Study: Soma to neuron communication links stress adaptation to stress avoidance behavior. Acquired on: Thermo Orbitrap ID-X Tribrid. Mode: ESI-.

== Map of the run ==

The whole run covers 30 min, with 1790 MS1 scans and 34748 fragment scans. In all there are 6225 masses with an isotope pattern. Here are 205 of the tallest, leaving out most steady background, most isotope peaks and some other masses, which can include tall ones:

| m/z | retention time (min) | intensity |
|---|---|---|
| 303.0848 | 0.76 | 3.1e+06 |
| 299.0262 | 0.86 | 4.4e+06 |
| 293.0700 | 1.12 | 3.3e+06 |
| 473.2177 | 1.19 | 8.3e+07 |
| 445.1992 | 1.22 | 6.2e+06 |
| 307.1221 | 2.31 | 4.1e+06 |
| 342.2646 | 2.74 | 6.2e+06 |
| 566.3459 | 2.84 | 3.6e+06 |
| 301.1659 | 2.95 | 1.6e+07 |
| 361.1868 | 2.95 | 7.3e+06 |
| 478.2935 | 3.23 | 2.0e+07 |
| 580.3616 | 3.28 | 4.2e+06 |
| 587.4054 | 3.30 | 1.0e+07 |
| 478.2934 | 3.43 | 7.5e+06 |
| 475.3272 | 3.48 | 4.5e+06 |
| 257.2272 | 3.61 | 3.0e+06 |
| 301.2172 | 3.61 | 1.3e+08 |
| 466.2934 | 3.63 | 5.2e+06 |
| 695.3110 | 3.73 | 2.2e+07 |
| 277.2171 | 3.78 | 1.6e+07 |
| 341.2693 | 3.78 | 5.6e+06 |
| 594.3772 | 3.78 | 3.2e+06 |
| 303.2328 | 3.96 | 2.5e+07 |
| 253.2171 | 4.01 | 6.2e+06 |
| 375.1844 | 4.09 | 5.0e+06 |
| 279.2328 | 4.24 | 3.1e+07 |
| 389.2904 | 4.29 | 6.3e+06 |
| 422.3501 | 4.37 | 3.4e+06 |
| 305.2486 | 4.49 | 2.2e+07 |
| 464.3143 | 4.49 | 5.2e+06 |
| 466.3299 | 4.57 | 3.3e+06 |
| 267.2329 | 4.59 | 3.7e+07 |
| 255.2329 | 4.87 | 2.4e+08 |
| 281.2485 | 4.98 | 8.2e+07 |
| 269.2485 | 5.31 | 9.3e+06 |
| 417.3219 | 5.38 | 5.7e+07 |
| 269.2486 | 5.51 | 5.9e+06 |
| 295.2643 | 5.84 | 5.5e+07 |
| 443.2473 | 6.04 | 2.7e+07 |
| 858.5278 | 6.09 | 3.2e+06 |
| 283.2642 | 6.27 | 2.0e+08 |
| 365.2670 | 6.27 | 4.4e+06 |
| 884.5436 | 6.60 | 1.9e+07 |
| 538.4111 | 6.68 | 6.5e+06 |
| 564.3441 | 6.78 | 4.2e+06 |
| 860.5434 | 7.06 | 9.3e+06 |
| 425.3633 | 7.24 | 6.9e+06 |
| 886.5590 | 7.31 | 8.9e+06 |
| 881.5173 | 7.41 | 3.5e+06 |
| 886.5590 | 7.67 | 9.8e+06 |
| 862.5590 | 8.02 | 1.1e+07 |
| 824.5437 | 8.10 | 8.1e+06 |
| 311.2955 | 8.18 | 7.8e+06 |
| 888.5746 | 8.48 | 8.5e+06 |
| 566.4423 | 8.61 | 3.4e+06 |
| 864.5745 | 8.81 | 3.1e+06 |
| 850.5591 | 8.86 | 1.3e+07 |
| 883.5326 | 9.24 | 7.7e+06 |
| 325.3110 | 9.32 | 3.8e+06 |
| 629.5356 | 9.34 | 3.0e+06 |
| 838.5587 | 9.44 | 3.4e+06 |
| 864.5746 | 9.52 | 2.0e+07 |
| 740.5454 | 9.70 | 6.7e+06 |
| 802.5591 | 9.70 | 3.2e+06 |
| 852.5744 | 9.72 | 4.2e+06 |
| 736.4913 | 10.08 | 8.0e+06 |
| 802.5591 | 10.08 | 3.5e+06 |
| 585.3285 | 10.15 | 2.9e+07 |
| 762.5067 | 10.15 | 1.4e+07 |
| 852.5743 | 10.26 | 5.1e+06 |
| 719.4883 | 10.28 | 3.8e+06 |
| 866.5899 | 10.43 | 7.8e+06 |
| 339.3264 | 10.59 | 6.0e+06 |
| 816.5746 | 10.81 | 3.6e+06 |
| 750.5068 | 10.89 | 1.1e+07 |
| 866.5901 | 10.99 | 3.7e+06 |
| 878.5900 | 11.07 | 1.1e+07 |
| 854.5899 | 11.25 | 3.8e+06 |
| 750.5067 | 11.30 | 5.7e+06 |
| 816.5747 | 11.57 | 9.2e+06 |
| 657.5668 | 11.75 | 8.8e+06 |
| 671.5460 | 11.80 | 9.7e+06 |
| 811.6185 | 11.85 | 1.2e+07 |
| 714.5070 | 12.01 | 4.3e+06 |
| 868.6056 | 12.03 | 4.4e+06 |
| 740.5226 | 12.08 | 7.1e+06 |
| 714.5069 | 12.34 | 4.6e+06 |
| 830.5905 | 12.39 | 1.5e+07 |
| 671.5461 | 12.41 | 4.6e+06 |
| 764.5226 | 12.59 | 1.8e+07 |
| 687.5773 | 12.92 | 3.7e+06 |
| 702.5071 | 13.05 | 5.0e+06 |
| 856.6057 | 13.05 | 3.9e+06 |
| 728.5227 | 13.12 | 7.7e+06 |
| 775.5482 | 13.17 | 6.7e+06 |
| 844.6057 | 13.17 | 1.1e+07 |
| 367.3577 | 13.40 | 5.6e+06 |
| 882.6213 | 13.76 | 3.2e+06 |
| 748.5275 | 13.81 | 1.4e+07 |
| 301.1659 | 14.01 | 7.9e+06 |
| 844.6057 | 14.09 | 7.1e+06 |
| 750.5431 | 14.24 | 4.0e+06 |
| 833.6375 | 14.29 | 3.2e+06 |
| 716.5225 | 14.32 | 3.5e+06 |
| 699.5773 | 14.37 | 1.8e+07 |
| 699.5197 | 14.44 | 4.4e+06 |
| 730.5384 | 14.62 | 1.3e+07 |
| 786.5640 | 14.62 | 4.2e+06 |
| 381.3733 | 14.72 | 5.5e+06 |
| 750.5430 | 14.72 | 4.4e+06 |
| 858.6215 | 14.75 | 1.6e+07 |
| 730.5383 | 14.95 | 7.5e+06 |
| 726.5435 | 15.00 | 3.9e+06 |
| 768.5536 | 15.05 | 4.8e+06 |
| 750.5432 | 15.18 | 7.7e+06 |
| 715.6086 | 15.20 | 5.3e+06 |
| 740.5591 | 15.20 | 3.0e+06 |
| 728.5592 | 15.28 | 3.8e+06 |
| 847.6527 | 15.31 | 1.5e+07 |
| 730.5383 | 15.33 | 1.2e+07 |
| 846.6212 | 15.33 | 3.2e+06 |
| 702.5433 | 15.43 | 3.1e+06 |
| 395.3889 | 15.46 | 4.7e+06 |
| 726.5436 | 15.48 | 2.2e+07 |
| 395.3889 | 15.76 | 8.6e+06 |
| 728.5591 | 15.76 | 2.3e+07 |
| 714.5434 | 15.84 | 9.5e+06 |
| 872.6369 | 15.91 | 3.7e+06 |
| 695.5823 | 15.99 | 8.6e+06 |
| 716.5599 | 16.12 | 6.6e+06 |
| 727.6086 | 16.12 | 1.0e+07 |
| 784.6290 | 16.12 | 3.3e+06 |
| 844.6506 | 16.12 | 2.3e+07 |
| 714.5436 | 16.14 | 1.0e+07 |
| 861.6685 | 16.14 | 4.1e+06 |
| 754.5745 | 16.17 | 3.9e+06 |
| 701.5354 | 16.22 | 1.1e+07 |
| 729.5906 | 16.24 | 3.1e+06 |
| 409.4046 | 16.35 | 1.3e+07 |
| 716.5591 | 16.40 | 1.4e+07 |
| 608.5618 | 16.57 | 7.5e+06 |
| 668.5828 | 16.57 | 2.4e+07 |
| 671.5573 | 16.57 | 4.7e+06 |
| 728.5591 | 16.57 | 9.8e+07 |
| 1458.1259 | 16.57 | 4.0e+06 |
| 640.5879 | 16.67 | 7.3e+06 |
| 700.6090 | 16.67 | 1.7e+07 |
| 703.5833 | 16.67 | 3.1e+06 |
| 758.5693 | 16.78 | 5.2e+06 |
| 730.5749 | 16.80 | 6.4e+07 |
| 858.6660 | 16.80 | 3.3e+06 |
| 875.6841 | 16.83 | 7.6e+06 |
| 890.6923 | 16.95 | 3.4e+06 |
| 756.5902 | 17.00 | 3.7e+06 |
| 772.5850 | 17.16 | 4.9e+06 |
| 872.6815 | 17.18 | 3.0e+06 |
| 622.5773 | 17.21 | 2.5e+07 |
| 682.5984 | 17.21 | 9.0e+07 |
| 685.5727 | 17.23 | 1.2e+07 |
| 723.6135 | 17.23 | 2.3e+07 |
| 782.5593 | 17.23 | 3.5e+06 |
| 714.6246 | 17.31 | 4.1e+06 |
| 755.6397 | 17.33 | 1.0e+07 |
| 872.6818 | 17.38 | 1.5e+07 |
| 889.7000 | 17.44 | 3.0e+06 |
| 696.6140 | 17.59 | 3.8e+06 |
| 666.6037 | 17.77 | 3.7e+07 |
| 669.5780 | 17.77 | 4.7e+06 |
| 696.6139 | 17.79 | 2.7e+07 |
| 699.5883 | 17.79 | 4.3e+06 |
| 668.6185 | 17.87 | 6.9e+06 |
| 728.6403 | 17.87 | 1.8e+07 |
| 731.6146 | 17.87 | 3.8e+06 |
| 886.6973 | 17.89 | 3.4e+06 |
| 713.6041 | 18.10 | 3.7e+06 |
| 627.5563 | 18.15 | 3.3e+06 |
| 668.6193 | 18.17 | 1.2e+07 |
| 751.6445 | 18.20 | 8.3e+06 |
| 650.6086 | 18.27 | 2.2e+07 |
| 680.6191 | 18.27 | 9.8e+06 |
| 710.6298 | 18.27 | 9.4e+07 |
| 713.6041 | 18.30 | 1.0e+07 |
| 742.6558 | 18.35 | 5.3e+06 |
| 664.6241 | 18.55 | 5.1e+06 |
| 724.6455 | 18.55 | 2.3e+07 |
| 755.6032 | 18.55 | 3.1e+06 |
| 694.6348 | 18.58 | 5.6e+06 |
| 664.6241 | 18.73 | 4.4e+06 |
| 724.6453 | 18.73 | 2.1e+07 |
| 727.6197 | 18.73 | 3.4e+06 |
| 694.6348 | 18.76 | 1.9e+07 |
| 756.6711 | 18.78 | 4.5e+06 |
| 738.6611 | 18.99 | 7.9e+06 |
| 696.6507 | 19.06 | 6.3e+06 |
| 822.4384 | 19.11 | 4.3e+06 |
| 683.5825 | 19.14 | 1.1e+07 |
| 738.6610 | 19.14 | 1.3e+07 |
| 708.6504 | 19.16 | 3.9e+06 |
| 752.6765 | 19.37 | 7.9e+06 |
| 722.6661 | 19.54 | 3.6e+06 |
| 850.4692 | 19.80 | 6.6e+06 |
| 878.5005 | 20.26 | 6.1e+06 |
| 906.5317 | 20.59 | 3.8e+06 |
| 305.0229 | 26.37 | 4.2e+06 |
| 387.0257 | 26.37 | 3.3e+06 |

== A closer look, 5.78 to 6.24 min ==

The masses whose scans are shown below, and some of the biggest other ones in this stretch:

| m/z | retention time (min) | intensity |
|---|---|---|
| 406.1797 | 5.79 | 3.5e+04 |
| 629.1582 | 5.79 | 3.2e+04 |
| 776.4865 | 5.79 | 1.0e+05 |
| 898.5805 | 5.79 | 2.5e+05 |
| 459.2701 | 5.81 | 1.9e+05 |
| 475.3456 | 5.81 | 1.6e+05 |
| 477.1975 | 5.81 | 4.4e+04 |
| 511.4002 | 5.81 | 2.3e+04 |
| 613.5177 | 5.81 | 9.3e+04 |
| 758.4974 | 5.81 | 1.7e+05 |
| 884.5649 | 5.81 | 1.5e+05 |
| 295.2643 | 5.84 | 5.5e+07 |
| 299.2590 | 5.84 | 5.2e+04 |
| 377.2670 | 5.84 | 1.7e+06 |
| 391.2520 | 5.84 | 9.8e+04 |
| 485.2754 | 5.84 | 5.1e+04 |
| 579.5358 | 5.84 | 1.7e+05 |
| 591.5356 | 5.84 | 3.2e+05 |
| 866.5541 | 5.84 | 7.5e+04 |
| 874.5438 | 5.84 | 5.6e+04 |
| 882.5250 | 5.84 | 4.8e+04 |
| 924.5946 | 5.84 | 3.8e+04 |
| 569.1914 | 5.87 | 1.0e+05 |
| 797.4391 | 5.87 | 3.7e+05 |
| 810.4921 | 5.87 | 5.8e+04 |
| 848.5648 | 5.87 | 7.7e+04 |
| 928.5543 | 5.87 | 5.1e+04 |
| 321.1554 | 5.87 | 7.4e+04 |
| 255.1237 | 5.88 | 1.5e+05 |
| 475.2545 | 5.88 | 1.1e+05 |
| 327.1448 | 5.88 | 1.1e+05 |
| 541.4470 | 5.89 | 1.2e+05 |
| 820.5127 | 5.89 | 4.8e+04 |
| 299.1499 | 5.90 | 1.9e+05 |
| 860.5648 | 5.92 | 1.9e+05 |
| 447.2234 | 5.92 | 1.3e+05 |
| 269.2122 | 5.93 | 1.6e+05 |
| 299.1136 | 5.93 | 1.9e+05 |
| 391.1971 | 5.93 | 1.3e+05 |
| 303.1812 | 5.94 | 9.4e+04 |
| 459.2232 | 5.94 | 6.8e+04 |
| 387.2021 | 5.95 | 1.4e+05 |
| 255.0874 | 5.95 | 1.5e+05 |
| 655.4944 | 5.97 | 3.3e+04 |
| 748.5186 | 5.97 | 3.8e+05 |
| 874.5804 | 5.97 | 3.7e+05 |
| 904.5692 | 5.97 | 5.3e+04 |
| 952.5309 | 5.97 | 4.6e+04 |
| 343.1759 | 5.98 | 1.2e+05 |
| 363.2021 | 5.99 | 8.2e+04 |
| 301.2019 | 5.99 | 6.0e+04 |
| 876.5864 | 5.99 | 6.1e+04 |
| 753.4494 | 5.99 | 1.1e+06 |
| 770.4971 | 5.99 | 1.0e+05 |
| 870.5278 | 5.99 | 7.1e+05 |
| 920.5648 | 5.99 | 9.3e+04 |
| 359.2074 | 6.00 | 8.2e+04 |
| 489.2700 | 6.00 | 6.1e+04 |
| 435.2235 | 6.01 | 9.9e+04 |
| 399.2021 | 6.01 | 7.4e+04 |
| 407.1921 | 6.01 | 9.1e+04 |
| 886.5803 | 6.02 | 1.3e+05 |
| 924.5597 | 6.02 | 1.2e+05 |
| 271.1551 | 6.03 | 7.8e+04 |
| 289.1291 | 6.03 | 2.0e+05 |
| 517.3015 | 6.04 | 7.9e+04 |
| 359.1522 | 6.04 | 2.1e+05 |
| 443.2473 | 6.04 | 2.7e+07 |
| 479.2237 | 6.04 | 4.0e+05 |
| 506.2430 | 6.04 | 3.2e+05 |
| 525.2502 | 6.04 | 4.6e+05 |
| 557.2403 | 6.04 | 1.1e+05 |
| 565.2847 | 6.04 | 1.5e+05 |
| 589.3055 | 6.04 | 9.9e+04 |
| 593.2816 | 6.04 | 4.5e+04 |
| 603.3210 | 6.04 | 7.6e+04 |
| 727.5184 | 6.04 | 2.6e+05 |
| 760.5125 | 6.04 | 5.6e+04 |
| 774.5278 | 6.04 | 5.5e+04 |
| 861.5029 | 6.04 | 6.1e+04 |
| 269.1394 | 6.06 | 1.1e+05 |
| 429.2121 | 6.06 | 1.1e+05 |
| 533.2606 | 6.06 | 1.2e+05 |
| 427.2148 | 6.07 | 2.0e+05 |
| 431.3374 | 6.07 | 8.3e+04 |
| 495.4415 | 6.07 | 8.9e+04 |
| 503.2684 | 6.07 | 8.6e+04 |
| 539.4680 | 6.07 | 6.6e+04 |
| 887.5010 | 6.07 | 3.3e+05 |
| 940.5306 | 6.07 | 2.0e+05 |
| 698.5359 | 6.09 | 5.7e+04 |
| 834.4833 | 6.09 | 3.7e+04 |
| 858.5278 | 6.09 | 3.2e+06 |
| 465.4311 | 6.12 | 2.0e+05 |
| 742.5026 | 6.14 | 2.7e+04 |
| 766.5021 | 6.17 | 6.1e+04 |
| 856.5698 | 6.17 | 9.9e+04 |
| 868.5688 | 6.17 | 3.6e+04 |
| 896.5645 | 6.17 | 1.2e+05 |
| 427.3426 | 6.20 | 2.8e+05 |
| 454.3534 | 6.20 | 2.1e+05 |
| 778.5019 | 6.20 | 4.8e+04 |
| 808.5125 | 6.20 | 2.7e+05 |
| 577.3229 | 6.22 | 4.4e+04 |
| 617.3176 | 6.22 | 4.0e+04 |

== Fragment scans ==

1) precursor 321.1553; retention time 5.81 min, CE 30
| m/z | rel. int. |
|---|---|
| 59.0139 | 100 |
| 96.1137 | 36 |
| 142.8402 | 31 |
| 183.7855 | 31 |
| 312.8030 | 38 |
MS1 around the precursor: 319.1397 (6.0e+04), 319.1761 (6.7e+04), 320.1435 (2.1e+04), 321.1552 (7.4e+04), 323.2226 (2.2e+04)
Composition C14H25O8-; not identified further. This scan alone may not settle the call. Some main peaks are unassigned, so the spectrum may be mixed.

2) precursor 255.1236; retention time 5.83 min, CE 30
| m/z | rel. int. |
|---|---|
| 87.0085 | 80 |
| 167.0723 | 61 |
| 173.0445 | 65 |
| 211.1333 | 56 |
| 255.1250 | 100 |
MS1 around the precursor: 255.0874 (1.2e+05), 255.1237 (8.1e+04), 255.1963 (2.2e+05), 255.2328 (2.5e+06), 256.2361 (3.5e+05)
Ion formula probably C13H19O5-. (p = 0.76) The spectrum may be mixed.
Peak formulas, by exact mass: 255.1250: C13H19O5- (precursor); 211.1333: C12H19O3- (CO2 lost); 173.0445: C7H9O5- (C6H10 lost); 87.0085: C3H3O3-

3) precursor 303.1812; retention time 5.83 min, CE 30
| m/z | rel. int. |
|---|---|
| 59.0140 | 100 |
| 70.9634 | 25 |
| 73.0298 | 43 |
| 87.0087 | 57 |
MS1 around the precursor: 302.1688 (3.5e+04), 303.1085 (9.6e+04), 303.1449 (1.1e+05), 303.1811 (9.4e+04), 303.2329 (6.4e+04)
Ion formula probably C15H27O6-. (p = 0.71) The spectrum may be mixed.
Peak formulas, by exact mass: 87.0087: C3H3O3-; 73.0298: C3H5O2-; 59.0140: C2H3O2-

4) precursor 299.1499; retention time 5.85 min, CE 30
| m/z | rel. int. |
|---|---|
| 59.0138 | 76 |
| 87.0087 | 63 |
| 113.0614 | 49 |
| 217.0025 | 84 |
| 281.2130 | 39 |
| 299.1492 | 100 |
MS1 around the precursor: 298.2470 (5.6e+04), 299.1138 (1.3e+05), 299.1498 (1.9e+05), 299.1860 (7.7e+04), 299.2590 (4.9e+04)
Composition C15H23O6-; not identified further. Another ion of the same compound would help confirm this. (p = 0.94) The spectrum may be mixed.
Peak formulas, by exact mass: 299.1492: C15H23O6- (precursor); 113.0614: C6H9O2-; 87.0087: C3H3O3-; 59.0138: C2H3O2-

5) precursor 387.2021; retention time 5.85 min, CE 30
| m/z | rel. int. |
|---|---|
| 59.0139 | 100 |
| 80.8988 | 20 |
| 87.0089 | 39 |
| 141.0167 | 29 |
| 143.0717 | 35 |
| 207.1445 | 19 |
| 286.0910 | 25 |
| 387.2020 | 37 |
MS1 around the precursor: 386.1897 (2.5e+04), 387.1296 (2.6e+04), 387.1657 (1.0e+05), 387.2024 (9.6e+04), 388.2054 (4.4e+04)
Ion formula probably C19H31O8-. (p = 0.57) The spectrum may be mixed.
Peak formulas, by exact mass: 387.2020: C19H31O8- (precursor); 143.0717: C7H11O3-; 87.0089: C3H3O3-; 59.0139: C2H3O2-

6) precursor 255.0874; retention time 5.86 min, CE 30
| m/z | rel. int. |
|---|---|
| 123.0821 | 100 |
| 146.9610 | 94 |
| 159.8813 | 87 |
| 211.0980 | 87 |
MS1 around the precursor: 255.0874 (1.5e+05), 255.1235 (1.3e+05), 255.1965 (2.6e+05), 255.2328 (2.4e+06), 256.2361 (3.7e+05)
Composition C12H15O6-; not identified further. This scan alone may not settle the call. (p = 0.96) The spectrum may be mixed.
Peak formulas, by exact mass: 211.0980: C11H15O4- (CO2 lost); 123.0821: C8H11O-

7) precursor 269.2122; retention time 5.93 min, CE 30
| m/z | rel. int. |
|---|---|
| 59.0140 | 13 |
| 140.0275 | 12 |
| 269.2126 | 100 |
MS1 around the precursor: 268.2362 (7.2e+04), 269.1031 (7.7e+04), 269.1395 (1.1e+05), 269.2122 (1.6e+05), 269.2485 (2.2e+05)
Composition C16H29O3-; not identified further. This scan alone may not settle the call. (p = 0.90) The spectrum may be mixed.
Peak formulas, by exact mass: 269.2126: C16H29O3- (precursor); 59.0140: C2H3O2-

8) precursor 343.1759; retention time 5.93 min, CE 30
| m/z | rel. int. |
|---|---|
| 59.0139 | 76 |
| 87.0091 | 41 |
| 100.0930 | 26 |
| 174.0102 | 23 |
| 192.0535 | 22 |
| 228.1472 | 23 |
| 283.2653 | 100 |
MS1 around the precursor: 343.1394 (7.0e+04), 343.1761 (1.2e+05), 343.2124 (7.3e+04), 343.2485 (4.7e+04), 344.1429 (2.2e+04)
Composition C17H27O7-; not identified further. This scan alone may not settle the call. Some main peaks are unassigned, so the spectrum may be mixed. The spectrum may be mixed.

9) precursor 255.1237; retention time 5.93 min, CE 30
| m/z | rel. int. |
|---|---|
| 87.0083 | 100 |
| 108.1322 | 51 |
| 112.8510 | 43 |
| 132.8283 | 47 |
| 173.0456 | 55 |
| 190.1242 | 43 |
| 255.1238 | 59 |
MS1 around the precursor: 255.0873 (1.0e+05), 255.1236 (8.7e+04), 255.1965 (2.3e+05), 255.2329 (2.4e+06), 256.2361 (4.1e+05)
Composition C13H19O5-; not identified further. This scan alone may not settle the call. The spectrum may be mixed.

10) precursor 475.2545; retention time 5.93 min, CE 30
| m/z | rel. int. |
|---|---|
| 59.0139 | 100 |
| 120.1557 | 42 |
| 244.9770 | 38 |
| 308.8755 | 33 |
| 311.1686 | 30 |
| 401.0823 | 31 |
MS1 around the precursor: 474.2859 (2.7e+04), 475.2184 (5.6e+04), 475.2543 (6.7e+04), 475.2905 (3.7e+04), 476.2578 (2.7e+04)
Ion formula probably C23H39O10-. This scan alone may not settle the call. The spectrum may be mixed.

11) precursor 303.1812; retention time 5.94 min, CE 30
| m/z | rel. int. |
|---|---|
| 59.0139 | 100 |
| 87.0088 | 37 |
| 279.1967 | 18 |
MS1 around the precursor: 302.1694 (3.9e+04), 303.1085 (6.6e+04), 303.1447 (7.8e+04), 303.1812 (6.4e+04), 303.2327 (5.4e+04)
Ion formula probably C15H27O6-. (p = 0.67) The spectrum may be mixed.
Peak formulas, by exact mass: 87.0088: C3H3O3-; 59.0139: C2H3O2-

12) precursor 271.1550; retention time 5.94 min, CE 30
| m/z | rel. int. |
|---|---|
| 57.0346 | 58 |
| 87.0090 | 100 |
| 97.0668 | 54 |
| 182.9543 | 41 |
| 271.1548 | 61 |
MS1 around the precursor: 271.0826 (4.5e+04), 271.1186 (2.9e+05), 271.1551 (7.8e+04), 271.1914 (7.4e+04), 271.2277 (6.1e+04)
Ion formula probably C14H23O5-. (p = 0.72) The spectrum may be mixed.
Peak formulas, by exact mass: 271.1548: C14H23O5- (precursor); 87.0090: C3H3O3-; 57.0346: C3H5O-

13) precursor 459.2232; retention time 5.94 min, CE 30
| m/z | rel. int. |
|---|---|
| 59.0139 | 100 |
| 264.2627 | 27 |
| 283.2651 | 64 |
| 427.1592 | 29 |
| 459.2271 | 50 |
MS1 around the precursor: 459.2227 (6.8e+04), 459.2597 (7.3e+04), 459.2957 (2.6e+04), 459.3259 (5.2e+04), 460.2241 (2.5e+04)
Ion formula probably C22H35O10-. Another ion of the same compound would help confirm this. The spectrum may be mixed.

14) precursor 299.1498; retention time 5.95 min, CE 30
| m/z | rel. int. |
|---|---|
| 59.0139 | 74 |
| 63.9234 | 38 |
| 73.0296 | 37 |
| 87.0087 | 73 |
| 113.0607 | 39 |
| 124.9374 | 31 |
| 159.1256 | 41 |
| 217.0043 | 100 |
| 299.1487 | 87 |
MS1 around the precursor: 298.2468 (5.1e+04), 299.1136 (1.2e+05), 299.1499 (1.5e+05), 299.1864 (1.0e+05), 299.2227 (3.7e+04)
Ion formula probably C15H23O6-. This scan alone may not settle the call. (p = 0.83) The spectrum may be mixed.
Peak formulas, by exact mass: 299.1487: C15H23O6- (precursor); 113.0607: C6H9O2-; 87.0087: C3H3O3-; 73.0296: C3H5O2-; 59.0139: C2H3O2-

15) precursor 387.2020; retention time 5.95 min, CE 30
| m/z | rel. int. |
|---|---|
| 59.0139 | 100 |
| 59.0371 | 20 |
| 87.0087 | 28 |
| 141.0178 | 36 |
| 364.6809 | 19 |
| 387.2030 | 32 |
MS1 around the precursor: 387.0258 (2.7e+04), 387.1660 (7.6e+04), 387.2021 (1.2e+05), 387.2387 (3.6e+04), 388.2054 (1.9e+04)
Ion formula probably C19H31O8-. (p = 0.80) The spectrum may be mixed.
Peak formulas, by exact mass: 387.2030: C19H31O8- (precursor); 87.0087: C3H3O3-; 59.0139: C2H3O2-

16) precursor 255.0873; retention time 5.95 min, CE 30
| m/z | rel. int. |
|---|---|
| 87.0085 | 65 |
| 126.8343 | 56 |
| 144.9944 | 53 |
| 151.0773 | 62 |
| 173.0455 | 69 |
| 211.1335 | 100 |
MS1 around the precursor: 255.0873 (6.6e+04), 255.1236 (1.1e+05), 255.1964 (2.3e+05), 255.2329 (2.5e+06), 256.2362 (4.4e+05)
Composition C12H15O6-; not identified further. This scan alone may not settle the call. The spectrum may be mixed.

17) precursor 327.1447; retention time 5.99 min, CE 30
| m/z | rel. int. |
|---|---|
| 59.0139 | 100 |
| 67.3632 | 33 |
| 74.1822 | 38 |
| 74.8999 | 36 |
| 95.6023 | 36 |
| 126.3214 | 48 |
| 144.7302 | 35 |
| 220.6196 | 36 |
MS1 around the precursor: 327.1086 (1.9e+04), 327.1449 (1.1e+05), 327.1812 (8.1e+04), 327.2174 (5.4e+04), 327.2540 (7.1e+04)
Ion formula probably C16H23O7-. This scan alone may not settle the call. Some main peaks are unassigned, so the spectrum may be mixed. The spectrum may be mixed.

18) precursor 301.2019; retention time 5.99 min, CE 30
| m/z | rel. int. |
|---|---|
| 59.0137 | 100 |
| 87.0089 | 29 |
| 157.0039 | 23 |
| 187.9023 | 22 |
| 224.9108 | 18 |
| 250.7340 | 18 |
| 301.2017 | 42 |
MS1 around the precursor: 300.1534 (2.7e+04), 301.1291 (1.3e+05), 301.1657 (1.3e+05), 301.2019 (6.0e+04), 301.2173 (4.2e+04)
Composition C16H29O5-; not identified further. This scan alone may not settle the call. (p = 0.94) The spectrum may be mixed.
Peak formulas, by exact mass: 301.2017: C16H29O5- (precursor); 87.0089: C3H3O3-; 59.0137: C2H3O2-

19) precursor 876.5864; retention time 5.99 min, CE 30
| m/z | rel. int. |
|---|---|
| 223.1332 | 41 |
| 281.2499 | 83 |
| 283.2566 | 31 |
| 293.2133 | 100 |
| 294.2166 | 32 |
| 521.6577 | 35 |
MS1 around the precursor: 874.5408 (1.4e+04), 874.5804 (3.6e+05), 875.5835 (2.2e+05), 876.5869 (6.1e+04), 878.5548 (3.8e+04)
Tentatively the lipid PC 36:3;O2 (C44H82NO10P, [M+CH3COO]-). What was isolated is the M+2 isotope of that ion. (p = 0.63)

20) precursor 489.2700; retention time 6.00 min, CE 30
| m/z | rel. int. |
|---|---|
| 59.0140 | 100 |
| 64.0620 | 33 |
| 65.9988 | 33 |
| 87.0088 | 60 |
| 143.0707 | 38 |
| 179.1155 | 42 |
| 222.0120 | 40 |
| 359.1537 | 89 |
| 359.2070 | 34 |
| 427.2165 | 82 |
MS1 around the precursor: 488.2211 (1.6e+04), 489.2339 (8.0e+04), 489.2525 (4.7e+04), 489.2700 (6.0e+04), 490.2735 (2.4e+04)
Ion formula probably C24H41O10-. This scan alone may not settle the call. Some main peaks are unassigned, so the spectrum may be mixed. The spectrum may be mixed.

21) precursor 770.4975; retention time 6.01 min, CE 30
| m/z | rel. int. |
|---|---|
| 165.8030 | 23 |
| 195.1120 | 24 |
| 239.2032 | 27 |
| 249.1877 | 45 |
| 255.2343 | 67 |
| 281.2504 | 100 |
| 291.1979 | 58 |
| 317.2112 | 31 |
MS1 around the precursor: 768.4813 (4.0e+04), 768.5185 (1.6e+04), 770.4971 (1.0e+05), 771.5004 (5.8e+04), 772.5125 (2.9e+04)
Ion formula probably C41H73NO10P-. This scan alone may not settle the call.

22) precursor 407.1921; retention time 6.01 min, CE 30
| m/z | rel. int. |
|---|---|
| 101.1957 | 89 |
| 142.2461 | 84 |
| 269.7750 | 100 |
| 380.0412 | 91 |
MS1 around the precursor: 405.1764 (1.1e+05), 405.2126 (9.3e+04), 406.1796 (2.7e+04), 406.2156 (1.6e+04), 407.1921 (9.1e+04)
Ion formula probably C18H31O10-. This scan alone may not settle the call. Some main peaks are unassigned, so the spectrum may be mixed.

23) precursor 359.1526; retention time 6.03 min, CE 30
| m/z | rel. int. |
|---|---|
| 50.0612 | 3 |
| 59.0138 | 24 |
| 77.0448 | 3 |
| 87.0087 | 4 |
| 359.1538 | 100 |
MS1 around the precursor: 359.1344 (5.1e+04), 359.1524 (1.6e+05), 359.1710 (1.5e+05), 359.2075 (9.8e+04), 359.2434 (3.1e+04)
Ion formula probably C17H25O8-. What was isolated is the M+2 isotope of that ion. (p = 0.72) The spectrum may be mixed.

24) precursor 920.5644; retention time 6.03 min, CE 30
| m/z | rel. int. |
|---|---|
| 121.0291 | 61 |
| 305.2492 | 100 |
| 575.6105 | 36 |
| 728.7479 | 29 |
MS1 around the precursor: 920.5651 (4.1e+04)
Ion formula probably C50H83NO12P-. (p = 0.72). Likely class: Glycerophospholipids.
Peak formulas, by exact mass: 305.2492: C20H33O2-; 121.0291: C7H5O2-

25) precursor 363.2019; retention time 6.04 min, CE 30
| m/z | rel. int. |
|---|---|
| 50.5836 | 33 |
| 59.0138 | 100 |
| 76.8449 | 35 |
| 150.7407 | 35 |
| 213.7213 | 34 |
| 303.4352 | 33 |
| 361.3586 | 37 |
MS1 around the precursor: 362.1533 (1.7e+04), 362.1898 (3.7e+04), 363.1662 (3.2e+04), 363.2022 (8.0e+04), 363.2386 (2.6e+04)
Composition C17H31O8-; not identified further. This scan alone may not settle the call. Some main peaks are unassigned, so the spectrum may be mixed.

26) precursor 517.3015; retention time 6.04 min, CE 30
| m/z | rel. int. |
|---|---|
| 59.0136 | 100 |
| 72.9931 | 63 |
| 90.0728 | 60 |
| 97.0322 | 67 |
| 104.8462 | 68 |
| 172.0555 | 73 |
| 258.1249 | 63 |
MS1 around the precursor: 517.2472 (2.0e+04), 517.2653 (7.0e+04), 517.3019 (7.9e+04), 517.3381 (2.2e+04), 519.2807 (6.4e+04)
Ion formula probably C26H45O10-. Another ion of the same compound would help confirm this. Some main peaks are unassigned, so the spectrum may be mixed. The spectrum may be mixed.

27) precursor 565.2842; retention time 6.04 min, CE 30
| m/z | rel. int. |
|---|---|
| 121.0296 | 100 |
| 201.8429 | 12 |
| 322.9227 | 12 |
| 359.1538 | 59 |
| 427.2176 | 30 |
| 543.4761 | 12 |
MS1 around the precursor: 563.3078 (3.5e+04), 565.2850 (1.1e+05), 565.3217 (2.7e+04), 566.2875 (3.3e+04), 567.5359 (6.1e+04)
Ranked ion formulas (unconfirmed): C30H47O6P2-, score 0.80. If C30H47O6P2-: fragment formulas: 427.2176 C22H37O4P2-, 359.1538 C17H29O4P2-, 121.0296 C7H5O2-.

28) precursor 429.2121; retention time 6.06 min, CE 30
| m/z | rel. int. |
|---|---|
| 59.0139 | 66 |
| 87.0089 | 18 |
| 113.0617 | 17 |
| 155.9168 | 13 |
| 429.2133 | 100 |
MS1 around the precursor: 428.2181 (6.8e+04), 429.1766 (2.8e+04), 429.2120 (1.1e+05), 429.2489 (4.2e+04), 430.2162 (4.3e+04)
Ion formula probably C21H33O9-. (p = 0.85) The spectrum may be mixed.
Peak formulas, by exact mass: 429.2133: C21H33O9- (precursor); 113.0617: C6H9O2-; 87.0089: C3H3O3-; 59.0139: C2H3O2-

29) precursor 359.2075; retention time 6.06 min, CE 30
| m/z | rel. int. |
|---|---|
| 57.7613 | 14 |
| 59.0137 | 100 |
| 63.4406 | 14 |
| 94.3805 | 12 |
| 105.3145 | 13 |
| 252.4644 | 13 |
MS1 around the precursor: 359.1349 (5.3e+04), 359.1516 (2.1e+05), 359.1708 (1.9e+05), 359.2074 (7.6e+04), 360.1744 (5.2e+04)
Composition C18H31O7-; not identified further. This scan alone may not settle the call. (p = 0.96) The spectrum may be mixed.
Peak formulas, by exact mass: 59.0137: C2H3O2-

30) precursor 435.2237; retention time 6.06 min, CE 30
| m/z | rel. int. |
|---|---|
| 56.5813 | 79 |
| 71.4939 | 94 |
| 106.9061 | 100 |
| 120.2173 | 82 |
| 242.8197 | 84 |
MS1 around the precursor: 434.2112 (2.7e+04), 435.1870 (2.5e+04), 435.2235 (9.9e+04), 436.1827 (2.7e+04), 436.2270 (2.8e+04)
Ion formula probably C20H35O10-. This scan alone may not settle the call. Some main peaks are unassigned, so the spectrum may be mixed.

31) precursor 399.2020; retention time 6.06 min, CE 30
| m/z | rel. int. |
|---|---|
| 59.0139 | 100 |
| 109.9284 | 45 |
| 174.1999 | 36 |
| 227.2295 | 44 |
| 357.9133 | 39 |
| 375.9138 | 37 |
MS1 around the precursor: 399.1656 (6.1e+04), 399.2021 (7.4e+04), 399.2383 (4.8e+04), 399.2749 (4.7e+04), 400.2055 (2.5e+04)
Ion formula probably C20H31O8-. This scan alone may not settle the call. Some main peaks are unassigned, so the spectrum may be mixed. The spectrum may be mixed.

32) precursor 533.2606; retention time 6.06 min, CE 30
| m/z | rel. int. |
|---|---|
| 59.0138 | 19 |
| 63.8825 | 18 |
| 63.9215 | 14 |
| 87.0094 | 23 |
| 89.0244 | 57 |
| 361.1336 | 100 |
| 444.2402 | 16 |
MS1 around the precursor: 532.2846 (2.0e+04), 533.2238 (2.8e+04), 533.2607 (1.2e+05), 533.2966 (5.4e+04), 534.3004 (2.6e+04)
No confident match or formula.

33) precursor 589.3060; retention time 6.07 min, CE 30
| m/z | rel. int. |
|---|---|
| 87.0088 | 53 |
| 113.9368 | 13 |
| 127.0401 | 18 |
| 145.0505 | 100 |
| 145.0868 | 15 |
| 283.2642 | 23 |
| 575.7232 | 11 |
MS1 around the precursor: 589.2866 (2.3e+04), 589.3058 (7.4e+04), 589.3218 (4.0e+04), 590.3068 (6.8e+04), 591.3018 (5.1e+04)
Not annotated.

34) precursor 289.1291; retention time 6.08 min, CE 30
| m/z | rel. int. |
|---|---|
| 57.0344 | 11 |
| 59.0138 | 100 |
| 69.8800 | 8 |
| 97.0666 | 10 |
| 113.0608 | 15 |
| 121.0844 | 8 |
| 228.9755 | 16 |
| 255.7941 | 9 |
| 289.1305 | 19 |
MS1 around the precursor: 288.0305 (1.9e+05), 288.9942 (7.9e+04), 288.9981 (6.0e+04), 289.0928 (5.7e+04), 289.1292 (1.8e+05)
Ion formula probably C13H21O7-. (p = 0.80) The spectrum may be mixed.
Peak formulas, by exact mass: 289.1305: C13H21O7- (precursor); 113.0608: C6H9O2-; 97.0666: C6H9O-; 59.0138: C2H3O2-; 57.0344: C3H5O-

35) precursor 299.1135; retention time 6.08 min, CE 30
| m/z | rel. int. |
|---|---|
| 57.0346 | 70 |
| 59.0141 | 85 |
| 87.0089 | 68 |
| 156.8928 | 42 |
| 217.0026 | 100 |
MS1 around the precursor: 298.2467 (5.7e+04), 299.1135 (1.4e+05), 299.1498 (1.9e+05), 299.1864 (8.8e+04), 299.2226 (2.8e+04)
Ion formula probably C14H19O7-. This scan alone may not settle the call. (p = 0.83) The spectrum may be mixed.
Peak formulas, by exact mass: 87.0089: C3H3O3-; 59.0141: C2H3O2-; 57.0346: C3H5O-

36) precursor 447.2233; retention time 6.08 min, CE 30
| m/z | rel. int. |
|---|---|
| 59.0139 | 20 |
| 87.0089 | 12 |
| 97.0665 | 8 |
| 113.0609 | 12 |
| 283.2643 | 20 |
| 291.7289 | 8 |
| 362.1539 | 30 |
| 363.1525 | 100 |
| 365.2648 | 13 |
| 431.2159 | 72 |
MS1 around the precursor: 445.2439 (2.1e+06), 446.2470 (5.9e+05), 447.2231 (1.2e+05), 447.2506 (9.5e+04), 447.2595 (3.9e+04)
Ion formula probably C21H35O10-. This scan alone may not settle the call. Some main peaks are unassigned, so the spectrum may be mixed. The spectrum may be mixed.

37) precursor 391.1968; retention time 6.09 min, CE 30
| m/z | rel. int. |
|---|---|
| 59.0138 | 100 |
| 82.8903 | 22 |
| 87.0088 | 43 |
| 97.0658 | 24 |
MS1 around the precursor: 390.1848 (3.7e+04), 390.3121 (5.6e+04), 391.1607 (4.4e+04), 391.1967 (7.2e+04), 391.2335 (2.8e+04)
Ion formula probably C18H31O9-. (p = 0.90) The spectrum may be mixed.
Peak formulas, by exact mass: 97.0658: C6H9O-; 87.0088: C3H3O3-; 59.0138: C2H3O2-

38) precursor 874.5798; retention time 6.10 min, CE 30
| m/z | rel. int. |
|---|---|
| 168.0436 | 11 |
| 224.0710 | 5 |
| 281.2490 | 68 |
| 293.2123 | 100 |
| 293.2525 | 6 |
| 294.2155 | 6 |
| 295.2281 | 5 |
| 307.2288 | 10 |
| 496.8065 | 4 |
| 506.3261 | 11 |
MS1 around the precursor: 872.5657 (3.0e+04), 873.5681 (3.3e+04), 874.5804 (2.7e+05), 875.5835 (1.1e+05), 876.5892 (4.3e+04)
Probably PC 36:3;O2, C44H82NO10P, as [M+CH3COO]-. (p = 0.75).
Peak formulas, by exact mass: 506.3261: C25H49NO7P-; 295.2281: C18H31O3-; 293.2123: C18H29O3-; 281.2490: C18H33O2-; 224.0710: C14H10NO2-; 168.0436: C4H11NO4P-

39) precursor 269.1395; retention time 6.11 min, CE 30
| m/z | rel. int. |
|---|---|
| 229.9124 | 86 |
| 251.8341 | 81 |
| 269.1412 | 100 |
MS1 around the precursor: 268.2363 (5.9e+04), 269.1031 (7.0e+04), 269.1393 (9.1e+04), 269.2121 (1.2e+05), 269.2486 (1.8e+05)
Composition C14H21O5-; not identified further. This scan alone may not settle the call. The spectrum may be mixed.

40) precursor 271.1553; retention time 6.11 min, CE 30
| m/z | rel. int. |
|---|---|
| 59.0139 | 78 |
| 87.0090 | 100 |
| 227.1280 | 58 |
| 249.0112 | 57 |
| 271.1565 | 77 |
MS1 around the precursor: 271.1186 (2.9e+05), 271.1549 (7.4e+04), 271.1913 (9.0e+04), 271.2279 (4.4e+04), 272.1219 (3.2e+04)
Ion formula probably C14H23O5-. (p = 0.67) The spectrum may be mixed.
Peak formulas, by exact mass: 271.1565: C14H23O5- (precursor); 227.1280: C12H19O4- (C2H4O lost); 87.0090: C3H3O3-; 59.0139: C2H3O2-

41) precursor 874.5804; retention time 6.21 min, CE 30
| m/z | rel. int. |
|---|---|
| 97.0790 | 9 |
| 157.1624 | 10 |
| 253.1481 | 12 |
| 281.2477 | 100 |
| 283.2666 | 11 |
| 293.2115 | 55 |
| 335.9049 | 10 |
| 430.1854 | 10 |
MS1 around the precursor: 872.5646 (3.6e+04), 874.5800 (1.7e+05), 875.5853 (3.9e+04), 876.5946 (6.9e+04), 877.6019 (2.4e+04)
Probably PC 36:3;O2, C44H82NO10P, as [M+CH3COO]-. This scan alone may not settle the call. (p = 0.71).
Peak formulas, by exact mass: 293.2115: C18H29O3-; 281.2477: C18H33O2-; 253.1481: C17H19NO-•

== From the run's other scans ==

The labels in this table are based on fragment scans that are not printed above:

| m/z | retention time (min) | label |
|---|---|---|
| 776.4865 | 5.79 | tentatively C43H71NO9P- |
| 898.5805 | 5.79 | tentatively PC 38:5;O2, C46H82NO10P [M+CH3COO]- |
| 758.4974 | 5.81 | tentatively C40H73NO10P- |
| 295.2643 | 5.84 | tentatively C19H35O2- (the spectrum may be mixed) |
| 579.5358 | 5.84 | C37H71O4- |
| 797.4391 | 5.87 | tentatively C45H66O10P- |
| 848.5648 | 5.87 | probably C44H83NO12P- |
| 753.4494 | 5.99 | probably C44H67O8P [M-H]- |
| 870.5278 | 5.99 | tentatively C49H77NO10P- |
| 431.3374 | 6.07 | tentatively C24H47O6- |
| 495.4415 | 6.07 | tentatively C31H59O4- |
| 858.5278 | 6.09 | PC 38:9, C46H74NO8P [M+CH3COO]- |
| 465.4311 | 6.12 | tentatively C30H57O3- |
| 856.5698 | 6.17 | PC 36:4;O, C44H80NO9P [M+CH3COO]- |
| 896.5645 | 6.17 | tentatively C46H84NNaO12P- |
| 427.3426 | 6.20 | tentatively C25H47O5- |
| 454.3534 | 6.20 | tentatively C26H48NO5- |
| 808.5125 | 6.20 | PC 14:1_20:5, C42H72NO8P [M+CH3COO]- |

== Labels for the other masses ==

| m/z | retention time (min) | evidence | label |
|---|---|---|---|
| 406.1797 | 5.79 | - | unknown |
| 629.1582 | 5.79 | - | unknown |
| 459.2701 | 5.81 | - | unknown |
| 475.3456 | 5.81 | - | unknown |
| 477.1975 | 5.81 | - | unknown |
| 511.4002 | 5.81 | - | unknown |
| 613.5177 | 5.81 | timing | probably [2M+Na-2H]- of the molecule that gives 295.2643 (tentatively C19H36O2) |
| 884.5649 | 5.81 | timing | probably [M+HCOO]- of the molecule that gives 898.5805 (tentatively PC 38:5;O2) |
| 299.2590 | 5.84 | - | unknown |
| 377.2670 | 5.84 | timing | probably [M-H+CH3COONa]- of the molecule that gives 295.2643 (tentatively C19H36O2) |
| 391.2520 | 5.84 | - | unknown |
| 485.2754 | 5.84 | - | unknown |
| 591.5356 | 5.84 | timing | probably [2M-H]- of the molecule that gives 295.2643 (tentatively C19H36O2) |
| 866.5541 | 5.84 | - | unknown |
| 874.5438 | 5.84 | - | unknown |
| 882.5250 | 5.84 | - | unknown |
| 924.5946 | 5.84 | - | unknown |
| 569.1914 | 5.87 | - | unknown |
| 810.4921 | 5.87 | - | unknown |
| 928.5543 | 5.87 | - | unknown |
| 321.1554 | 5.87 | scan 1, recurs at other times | probably C14H25O8- (the spectrum may be mixed) (perhaps background, or a peak's tail) |
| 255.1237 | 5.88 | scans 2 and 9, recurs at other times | tentatively C13H19O5- (the spectrum may be mixed) (perhaps background, or a peak's tail) |
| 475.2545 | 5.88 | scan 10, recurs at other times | tentatively C23H39O10- (the spectrum may be mixed) (perhaps background, or a peak's tail) |
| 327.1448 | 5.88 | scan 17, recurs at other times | tentatively C16H23O7- (the spectrum may be mixed) (perhaps background, or a peak's tail) |
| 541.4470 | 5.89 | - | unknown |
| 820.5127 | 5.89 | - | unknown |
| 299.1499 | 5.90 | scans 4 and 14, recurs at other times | probably C15H23O6- (the spectrum may be mixed) (perhaps background, or a peak's tail) |
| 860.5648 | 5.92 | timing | probably [M+HCOO]- of the molecule that gives 874.5804 (likely PC 36:3;O2) |
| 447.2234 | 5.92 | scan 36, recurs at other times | tentatively C21H35O10- (the spectrum may be mixed) (perhaps background, or a peak's tail) |
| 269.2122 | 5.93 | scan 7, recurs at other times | probably C16H29O3- (the spectrum may be mixed) (perhaps background, or a peak's tail) |
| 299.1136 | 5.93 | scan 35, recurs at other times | tentatively C14H19O7- (the spectrum may be mixed) (perhaps background, or a peak's tail) |
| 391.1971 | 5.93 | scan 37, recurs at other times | tentatively C18H31O9- (the spectrum may be mixed) (perhaps background, or a peak's tail) |
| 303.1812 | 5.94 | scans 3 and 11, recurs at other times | tentatively C15H27O6- (the spectrum may be mixed) (perhaps background, or a peak's tail) |
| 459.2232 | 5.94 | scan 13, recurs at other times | tentatively C22H35O10- (the spectrum may be mixed) (perhaps background, or a peak's tail) |
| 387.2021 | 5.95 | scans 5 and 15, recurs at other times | tentatively C19H31O8- (the spectrum may be mixed) (perhaps background, or a peak's tail) |
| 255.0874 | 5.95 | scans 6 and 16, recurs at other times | probably C12H15O6- (the spectrum may be mixed) (perhaps background, or a peak's tail) |
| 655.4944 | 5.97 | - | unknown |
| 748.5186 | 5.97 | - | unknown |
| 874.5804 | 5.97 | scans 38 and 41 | likely PC 36:3;O2, C44H82NO10P [M+CH3COO]- |
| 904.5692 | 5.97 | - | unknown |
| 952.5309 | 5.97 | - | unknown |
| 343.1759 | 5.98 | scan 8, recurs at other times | probably C17H27O7- (the spectrum may be mixed) (perhaps background, or a peak's tail) |
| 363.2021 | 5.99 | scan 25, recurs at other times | probably C17H31O8- (the spectrum may be mixed) (perhaps background, or a peak's tail) |
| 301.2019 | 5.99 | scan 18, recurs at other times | probably C16H29O5- (the spectrum may be mixed) (perhaps background, or a peak's tail) |
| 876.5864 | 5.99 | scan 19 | perhaps an isotope peak of C46H85NO12P- |
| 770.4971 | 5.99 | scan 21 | tentatively C41H73NO10P- |
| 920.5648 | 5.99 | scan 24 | tentatively C50H83NO12P- |
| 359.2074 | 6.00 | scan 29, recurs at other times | probably C18H31O7- (the spectrum may be mixed) (perhaps background, or a peak's tail) |
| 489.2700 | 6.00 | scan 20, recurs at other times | tentatively C24H41O10- (the spectrum may be mixed) (perhaps background, or a peak's tail) |
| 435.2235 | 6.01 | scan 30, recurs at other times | tentatively C20H35O10- (the spectrum may be mixed) (perhaps background, or a peak's tail) |
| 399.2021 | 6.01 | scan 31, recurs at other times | tentatively C20H31O8- (the spectrum may be mixed) (perhaps background, or a peak's tail) |
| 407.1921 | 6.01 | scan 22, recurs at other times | tentatively C18H31O10- (the spectrum may be mixed) (perhaps background, or a peak's tail) |
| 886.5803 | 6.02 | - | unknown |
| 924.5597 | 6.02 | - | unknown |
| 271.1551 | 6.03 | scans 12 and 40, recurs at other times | tentatively C14H23O5- (the spectrum may be mixed) (perhaps background, or a peak's tail) |
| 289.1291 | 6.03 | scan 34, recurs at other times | tentatively C13H21O7- (the spectrum may be mixed) (perhaps background, or a peak's tail) |
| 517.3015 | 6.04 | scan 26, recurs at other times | tentatively C26H45O10- (the spectrum may be mixed) (perhaps background, or a peak's tail) |
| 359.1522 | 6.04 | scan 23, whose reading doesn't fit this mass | unknown |
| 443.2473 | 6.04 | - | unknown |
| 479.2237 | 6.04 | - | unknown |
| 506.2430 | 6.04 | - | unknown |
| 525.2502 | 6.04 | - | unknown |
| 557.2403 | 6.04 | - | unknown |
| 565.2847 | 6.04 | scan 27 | unknown |
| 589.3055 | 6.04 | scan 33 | unknown |
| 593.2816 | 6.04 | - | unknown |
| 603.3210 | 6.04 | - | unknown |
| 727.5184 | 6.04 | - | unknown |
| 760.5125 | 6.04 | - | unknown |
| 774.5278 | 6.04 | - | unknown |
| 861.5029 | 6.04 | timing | probably [M+NO3]- of the molecule that gives 858.5278 (PC 38:9) |
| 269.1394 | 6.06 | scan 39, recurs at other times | probably C14H21O5- (the spectrum may be mixed) (perhaps background, or a peak's tail) |
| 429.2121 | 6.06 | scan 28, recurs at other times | tentatively C21H33O9- (the spectrum may be mixed) (perhaps background, or a peak's tail) |
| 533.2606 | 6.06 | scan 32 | unknown |
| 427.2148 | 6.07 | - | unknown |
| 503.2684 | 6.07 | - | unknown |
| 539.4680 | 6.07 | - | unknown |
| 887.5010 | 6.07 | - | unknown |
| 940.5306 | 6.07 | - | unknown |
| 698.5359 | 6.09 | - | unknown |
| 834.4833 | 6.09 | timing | probably [M+Cl]- of the molecule that gives 858.5278 (PC 38:9) |
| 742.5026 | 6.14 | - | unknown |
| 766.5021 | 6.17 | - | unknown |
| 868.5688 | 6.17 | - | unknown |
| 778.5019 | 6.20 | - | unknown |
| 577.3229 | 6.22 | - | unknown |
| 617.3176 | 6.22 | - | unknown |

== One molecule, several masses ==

- At 5.79 min, 2 masses probably come from one molecule, tentatively PC 38:5;O2 (C46H82NO10P): 898.5805 [M+CH3COO]- and 884.5649 [M+HCOO]-.
- At 5.84 min, 4 masses probably come from one molecule, C19H36O2: 295.2643 [M-H]-, 377.2670 [M-H+CH3COONa]-, 591.5356 [2M-H]- and 613.5177 [2M+Na-2H]-.
- At 5.97 min, 2 masses probably come from one molecule, likely PC 36:3;O2 (C44H82NO10P): 874.5804 [M+CH3COO]- and 860.5648 [M+HCOO]-.
- At 6.09 min, 3 masses probably come from one molecule, PC 38:9 (C46H74NO8P): 858.5278 [M+CH3COO]-, 834.4833 [M+Cl]- and 861.5029 [M+NO3]-.